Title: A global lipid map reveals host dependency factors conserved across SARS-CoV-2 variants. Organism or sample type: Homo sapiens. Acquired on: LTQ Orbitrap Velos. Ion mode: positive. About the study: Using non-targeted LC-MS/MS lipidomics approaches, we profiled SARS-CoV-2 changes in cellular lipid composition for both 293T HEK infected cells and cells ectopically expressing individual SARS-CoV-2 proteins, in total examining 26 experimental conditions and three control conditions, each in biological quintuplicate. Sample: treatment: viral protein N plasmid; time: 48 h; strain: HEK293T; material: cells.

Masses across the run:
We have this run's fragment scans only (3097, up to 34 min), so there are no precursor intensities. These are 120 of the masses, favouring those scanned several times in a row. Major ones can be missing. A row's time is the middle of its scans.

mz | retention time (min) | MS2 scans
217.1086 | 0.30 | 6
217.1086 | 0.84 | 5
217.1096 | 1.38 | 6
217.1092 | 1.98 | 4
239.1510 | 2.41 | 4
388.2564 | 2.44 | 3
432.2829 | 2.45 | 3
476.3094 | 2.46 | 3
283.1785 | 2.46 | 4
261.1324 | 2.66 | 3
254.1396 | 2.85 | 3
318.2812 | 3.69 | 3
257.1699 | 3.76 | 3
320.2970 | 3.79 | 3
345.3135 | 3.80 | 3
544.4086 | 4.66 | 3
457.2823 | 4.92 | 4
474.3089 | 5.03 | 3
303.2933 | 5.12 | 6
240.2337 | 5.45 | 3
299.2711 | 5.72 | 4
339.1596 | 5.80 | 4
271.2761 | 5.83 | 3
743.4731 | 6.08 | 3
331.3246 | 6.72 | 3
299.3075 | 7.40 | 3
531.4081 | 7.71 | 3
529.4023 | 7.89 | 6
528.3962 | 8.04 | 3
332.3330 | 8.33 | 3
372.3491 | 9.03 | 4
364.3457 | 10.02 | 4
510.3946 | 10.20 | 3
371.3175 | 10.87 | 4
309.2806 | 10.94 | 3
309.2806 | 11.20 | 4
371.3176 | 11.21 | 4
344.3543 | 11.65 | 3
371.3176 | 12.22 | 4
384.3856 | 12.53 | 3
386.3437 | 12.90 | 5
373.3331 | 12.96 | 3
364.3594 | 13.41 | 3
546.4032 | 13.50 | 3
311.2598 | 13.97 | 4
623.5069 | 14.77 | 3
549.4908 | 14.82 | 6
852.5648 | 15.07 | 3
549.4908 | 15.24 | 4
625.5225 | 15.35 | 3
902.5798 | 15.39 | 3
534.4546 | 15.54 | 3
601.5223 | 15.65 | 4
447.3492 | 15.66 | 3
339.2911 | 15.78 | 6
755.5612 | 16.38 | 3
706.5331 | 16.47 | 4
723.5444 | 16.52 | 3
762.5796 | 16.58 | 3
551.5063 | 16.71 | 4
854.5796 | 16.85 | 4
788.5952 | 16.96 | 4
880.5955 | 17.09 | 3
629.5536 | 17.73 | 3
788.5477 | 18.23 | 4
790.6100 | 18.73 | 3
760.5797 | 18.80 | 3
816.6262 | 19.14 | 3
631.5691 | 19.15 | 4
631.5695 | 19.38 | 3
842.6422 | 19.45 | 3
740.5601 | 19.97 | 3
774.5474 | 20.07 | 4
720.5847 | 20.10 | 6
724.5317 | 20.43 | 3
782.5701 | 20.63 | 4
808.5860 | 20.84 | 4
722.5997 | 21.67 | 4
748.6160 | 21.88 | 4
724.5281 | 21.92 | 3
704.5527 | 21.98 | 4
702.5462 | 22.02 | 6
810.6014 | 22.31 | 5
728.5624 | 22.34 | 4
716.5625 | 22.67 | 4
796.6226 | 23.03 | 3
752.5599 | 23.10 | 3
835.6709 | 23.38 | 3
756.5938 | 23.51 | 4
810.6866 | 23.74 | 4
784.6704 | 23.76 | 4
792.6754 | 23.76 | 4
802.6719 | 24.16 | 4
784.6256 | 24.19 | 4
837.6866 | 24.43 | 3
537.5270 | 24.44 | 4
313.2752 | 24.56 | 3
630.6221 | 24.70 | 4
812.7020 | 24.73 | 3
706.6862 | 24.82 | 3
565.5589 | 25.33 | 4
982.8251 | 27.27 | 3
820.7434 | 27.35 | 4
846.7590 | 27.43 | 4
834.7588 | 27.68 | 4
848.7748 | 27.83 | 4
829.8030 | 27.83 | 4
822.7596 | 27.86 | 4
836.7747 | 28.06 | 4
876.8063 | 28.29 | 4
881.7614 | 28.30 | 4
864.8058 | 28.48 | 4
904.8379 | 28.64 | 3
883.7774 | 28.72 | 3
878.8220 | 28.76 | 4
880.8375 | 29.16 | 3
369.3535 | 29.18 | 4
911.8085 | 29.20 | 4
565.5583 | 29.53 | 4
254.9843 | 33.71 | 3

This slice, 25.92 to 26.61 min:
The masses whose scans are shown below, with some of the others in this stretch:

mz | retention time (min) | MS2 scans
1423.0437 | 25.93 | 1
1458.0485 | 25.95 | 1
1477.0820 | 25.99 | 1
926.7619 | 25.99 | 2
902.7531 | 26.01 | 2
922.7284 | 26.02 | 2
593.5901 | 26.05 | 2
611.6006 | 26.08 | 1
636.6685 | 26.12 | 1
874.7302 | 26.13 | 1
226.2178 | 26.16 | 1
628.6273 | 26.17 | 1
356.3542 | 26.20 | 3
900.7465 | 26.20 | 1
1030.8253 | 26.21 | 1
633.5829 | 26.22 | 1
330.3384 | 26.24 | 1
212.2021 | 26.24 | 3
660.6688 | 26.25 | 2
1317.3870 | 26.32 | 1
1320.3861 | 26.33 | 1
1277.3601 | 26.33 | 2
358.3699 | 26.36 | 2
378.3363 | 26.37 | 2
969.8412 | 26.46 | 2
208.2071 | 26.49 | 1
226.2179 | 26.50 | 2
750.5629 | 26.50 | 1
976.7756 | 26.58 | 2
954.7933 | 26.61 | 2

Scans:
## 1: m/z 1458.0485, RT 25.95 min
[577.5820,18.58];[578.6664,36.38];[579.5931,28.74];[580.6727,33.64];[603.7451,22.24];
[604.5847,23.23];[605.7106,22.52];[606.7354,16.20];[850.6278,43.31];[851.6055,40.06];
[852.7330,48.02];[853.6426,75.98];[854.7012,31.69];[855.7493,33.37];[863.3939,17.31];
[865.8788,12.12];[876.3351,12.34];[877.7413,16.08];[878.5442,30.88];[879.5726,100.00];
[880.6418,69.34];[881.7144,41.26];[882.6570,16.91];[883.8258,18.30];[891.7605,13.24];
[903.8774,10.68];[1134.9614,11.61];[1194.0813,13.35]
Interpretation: Best ion formula, uncertain: C81H151O17P2+. Another ion of the same compound would help confirm this. Much of the strong signal is not assigned to this ion.

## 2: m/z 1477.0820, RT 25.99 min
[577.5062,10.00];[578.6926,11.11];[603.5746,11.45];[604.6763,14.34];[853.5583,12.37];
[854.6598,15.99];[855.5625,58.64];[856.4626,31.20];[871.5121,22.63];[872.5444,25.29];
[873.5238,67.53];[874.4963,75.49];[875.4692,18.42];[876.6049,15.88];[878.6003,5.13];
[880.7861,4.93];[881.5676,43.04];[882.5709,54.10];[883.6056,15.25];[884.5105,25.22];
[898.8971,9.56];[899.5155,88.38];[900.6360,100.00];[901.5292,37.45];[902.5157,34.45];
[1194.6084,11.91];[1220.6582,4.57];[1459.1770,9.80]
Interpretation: Best ion formula, uncertain: C81H154NO17P2+. What was isolated is the M+2 isotope of that ion.

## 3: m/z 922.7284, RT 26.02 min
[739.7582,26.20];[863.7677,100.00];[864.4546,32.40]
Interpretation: Ion formula C52H102NNaO8P+; adduct and structure open. Another ion of the same compound would help confirm this. Much of the strong signal is not assigned to this ion.

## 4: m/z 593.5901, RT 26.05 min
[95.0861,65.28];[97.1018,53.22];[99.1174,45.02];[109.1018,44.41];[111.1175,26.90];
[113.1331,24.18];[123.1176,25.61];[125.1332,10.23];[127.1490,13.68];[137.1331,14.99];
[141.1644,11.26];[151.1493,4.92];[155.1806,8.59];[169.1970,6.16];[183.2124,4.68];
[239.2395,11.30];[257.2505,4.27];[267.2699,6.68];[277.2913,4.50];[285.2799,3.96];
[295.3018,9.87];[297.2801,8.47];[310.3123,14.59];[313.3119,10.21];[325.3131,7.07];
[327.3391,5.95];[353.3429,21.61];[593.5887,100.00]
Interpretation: Best ion formula, uncertain: C39H77O3+. Another ion of the same compound would help confirm this. (p = 0.58).
Assigned peaks: 95.0861 C7H11+; 97.1018 C7H13+; 99.1174 C7H15+; 109.1018 C8H13+; 111.1175 C8H15+; 113.1331 C8H17+; 123.1176 C9H15+; 125.1332 C9H17+; 127.1490 C9H19+; 137.1331 C10H17+; 141.1644 C10H21+; 151.1493 C11H19+; 155.1806 C11H23+; 169.1970 C12H25+; 183.2124 C13H27+; 267.2699 C18H35O+; 277.2913 C20H37+; 285.2799 C18H37O2+; 295.3018 C20H39O+; 297.2801 C19H37O2+; 313.3119 C20H41O2+; 325.3131 C21H41O2+; 353.3429 C23H45O2+; 593.5887 precursor

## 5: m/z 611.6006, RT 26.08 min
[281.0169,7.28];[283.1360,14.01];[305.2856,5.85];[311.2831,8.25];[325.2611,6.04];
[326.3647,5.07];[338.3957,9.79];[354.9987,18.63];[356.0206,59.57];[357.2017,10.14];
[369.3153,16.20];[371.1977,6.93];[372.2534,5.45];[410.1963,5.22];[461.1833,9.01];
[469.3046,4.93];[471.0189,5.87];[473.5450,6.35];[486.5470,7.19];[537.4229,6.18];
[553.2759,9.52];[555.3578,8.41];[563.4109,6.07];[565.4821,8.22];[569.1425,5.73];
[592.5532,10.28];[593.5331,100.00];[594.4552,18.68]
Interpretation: Best ion formula, uncertain: C39H79O4+. A better scan would help confirm this. Much of the strong signal is not assigned to this ion.

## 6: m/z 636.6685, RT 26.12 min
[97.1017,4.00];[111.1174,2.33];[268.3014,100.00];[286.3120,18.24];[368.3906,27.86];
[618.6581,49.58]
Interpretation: Tentatively N-[(2S,3R)-3-hydroxyoctadecan-2-yl]tetracosanamide, CCCCCCCCCCCCCCCCCCCCCCCC(=O)NC(C)C(O)CCCCCCCCCCCCCCC or a related isomer (C42H85NO2, [M+H]+). (p = 0.53).
Assigned peaks: 268.3014 C18H38N+; 286.3120 C18H40NO+; 368.3906 C24H50NO+; 618.6581 C42H84NO+ loss of H2O

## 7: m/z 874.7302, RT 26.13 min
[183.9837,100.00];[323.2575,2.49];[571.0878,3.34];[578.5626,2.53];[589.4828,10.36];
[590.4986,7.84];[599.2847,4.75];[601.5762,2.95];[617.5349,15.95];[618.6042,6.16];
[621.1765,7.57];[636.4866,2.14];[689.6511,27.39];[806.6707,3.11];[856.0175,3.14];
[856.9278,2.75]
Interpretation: Best ion formula, uncertain: C50H101NO8P+. A better scan would help confirm this.

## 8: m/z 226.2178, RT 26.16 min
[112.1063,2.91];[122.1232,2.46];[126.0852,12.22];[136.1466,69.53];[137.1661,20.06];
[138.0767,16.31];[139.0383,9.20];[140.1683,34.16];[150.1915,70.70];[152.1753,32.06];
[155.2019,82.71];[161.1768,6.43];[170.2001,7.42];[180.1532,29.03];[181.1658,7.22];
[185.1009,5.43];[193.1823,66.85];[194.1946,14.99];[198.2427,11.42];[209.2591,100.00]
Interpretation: Best ion formula, uncertain: C14H28NO+. A better scan would help confirm this. Much of the strong signal is not assigned to this ion.

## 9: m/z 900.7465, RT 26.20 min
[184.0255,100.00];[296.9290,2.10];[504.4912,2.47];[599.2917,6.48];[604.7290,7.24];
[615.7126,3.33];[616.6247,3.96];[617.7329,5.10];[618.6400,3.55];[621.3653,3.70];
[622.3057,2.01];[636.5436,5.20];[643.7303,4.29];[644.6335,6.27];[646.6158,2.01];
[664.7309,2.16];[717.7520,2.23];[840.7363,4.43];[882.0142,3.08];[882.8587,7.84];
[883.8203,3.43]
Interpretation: A weak lead: PC 44:1, C52H102NO8P, [M+H]+. (p = 0.58).
Assigned peaks: 184.0255 C7H6NO5+

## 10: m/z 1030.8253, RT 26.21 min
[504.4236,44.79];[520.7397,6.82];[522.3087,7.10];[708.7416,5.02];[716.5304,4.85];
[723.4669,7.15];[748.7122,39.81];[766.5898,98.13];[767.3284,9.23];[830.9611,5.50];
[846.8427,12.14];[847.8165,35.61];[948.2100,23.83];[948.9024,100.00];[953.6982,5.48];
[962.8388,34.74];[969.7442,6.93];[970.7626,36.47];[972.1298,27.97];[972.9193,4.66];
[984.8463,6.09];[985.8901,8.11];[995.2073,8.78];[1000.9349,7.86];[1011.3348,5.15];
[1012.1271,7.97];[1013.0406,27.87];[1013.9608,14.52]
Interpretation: Best ion formula, uncertain: C62H113NO8P+. (p = 0.59).
Assigned peaks: 504.4236 C35H54NO+; 708.7416 C50H94N+; 766.5898 C45H83O7P+•; 847.8165 C55H107O5+ loss of C7H6NO3P

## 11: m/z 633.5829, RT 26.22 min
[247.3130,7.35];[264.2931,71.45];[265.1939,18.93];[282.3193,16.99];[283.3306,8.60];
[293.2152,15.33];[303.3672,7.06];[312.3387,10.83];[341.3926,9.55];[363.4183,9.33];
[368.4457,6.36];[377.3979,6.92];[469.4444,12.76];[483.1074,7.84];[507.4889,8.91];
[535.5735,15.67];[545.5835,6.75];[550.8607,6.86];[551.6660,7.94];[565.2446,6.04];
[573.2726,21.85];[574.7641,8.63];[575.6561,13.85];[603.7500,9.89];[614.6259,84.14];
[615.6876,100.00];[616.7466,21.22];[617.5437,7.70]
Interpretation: Best ion formula, uncertain: C39H78NaO4+. Another ion of the same compound would help confirm this.

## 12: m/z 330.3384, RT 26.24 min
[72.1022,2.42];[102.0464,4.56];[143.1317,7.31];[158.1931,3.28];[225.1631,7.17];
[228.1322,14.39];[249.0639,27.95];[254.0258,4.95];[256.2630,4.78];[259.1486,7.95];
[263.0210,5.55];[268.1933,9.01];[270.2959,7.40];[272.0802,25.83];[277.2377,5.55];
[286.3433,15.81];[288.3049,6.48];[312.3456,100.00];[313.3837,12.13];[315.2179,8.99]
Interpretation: Ion formula C20H44NO2+; adduct and structure open. Much of the strong signal is not assigned to this ion.

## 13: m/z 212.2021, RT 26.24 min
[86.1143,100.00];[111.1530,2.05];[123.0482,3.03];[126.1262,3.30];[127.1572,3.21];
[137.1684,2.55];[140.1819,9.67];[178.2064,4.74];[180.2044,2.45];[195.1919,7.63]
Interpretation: Best ion formula, uncertain: C13H26NO+. Much of the strong signal is not assigned to this ion.

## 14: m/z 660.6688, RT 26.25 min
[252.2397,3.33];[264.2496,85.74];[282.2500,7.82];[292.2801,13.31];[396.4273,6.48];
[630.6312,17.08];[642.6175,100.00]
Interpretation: Best ion formula, uncertain: C44H86NO2+. A better scan would help confirm this. Much of the strong signal is not assigned to this ion.

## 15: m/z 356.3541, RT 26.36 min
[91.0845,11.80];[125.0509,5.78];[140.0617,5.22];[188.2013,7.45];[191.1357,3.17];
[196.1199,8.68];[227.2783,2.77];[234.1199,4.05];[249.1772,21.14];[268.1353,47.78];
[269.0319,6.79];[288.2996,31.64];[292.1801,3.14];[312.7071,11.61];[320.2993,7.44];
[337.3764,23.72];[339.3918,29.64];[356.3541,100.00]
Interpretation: Best ion formula, uncertain: C22H46NO2+. Much of the strong signal is not assigned to this ion.

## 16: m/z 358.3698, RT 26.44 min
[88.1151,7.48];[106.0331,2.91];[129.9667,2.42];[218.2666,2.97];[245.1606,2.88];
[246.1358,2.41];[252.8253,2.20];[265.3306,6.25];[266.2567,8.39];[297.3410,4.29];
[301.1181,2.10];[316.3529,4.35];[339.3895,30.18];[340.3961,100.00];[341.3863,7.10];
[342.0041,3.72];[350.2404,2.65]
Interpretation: Best ion formula, uncertain: C22H48NO2+. Much of the strong signal is not assigned to this ion.

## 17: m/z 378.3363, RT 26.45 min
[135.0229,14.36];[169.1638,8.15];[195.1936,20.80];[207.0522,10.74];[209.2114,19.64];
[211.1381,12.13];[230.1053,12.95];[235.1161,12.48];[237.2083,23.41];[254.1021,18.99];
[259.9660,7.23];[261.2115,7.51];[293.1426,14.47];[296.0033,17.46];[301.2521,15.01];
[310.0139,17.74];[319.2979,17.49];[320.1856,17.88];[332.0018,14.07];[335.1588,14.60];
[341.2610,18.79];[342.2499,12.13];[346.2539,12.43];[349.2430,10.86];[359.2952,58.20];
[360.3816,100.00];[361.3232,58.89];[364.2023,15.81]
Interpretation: Ion formula C22H45NNaO2+; adduct and structure open. Another ion of the same compound would help confirm this. Much of the strong signal is not assigned to this ion.

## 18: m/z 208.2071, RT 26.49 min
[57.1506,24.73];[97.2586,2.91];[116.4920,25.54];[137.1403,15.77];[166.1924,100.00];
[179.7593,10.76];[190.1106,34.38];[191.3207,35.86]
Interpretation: Ion formula C14H26N+; adduct and structure open. Much of the strong signal is not assigned to this ion.

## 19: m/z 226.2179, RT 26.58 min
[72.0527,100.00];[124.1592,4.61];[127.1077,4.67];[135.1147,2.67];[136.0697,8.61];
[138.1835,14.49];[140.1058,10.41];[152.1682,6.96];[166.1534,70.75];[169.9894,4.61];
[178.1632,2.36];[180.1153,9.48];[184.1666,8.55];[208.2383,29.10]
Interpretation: Best ion formula, uncertain: C14H28NO+. A better scan would help confirm this. Much of the strong signal is not assigned to this ion.

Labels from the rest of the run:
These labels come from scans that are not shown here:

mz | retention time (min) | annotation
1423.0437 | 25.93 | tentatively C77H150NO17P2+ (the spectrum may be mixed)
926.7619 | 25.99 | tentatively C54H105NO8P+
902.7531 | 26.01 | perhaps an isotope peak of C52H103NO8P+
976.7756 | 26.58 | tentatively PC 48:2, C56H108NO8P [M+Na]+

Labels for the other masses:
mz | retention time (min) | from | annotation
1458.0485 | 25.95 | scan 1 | tentatively C81H151O17P2+ (the spectrum may be mixed)
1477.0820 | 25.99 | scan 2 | perhaps an isotope peak of C81H154NO17P2+
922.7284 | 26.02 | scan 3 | probably C52H102NNaO8P+ (the spectrum may be mixed)
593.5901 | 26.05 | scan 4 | tentatively C39H77O3+
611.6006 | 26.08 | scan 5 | tentatively C39H79O4+ (the spectrum may be mixed)
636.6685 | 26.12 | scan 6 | tentatively N-[(2S,3R)-3-hydroxyoctadecan-2-yl]tetracosanamide or an isomer, C42H85NO2 [M+H]+
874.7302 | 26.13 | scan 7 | tentatively C50H101NO8P+
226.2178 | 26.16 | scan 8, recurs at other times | tentatively C14H28NO+ (the spectrum may be mixed) (perhaps background, or a peak's tail)
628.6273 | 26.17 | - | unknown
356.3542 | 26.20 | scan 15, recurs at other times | tentatively C22H46NO2+ (the spectrum may be mixed) (perhaps background, or a peak's tail)
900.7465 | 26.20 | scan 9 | tentatively PC 44:1, C52H102NO8P [M+H]+
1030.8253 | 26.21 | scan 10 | tentatively C62H113NO8P+
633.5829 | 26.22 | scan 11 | tentatively C39H78NaO4+
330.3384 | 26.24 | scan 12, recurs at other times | probably C20H44NO2+ (the spectrum may be mixed) (perhaps background, or a peak's tail)
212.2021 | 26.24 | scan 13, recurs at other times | tentatively C13H26NO+ (the spectrum may be mixed) (perhaps background, or a peak's tail)
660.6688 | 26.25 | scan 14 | tentatively C44H86NO2+ (the spectrum may be mixed)
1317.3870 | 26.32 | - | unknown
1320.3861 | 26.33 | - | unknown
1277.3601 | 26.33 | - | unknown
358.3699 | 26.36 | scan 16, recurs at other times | tentatively C22H48NO2+ (the spectrum may be mixed) (perhaps background, or a peak's tail)
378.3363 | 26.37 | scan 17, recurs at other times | probably C22H45NNaO2+ (the spectrum may be mixed) (perhaps background, or a peak's tail)
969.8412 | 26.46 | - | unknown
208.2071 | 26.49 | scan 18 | probably C14H26N+ (the spectrum may be mixed)
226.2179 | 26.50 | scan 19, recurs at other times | tentatively C14H28NO+ (the spectrum may be mixed) (perhaps background, or a peak's tail)
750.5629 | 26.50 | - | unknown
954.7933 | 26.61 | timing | probably [M+H]+ of the molecule that gives 976.7756 (tentatively PC 48:2)

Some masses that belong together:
- At 26.58 min, 2 masses probably come from one molecule, tentatively PC 48:2 (C56H108NO8P): 976.7756 [M+Na]+ and 954.7933 [M+H]+.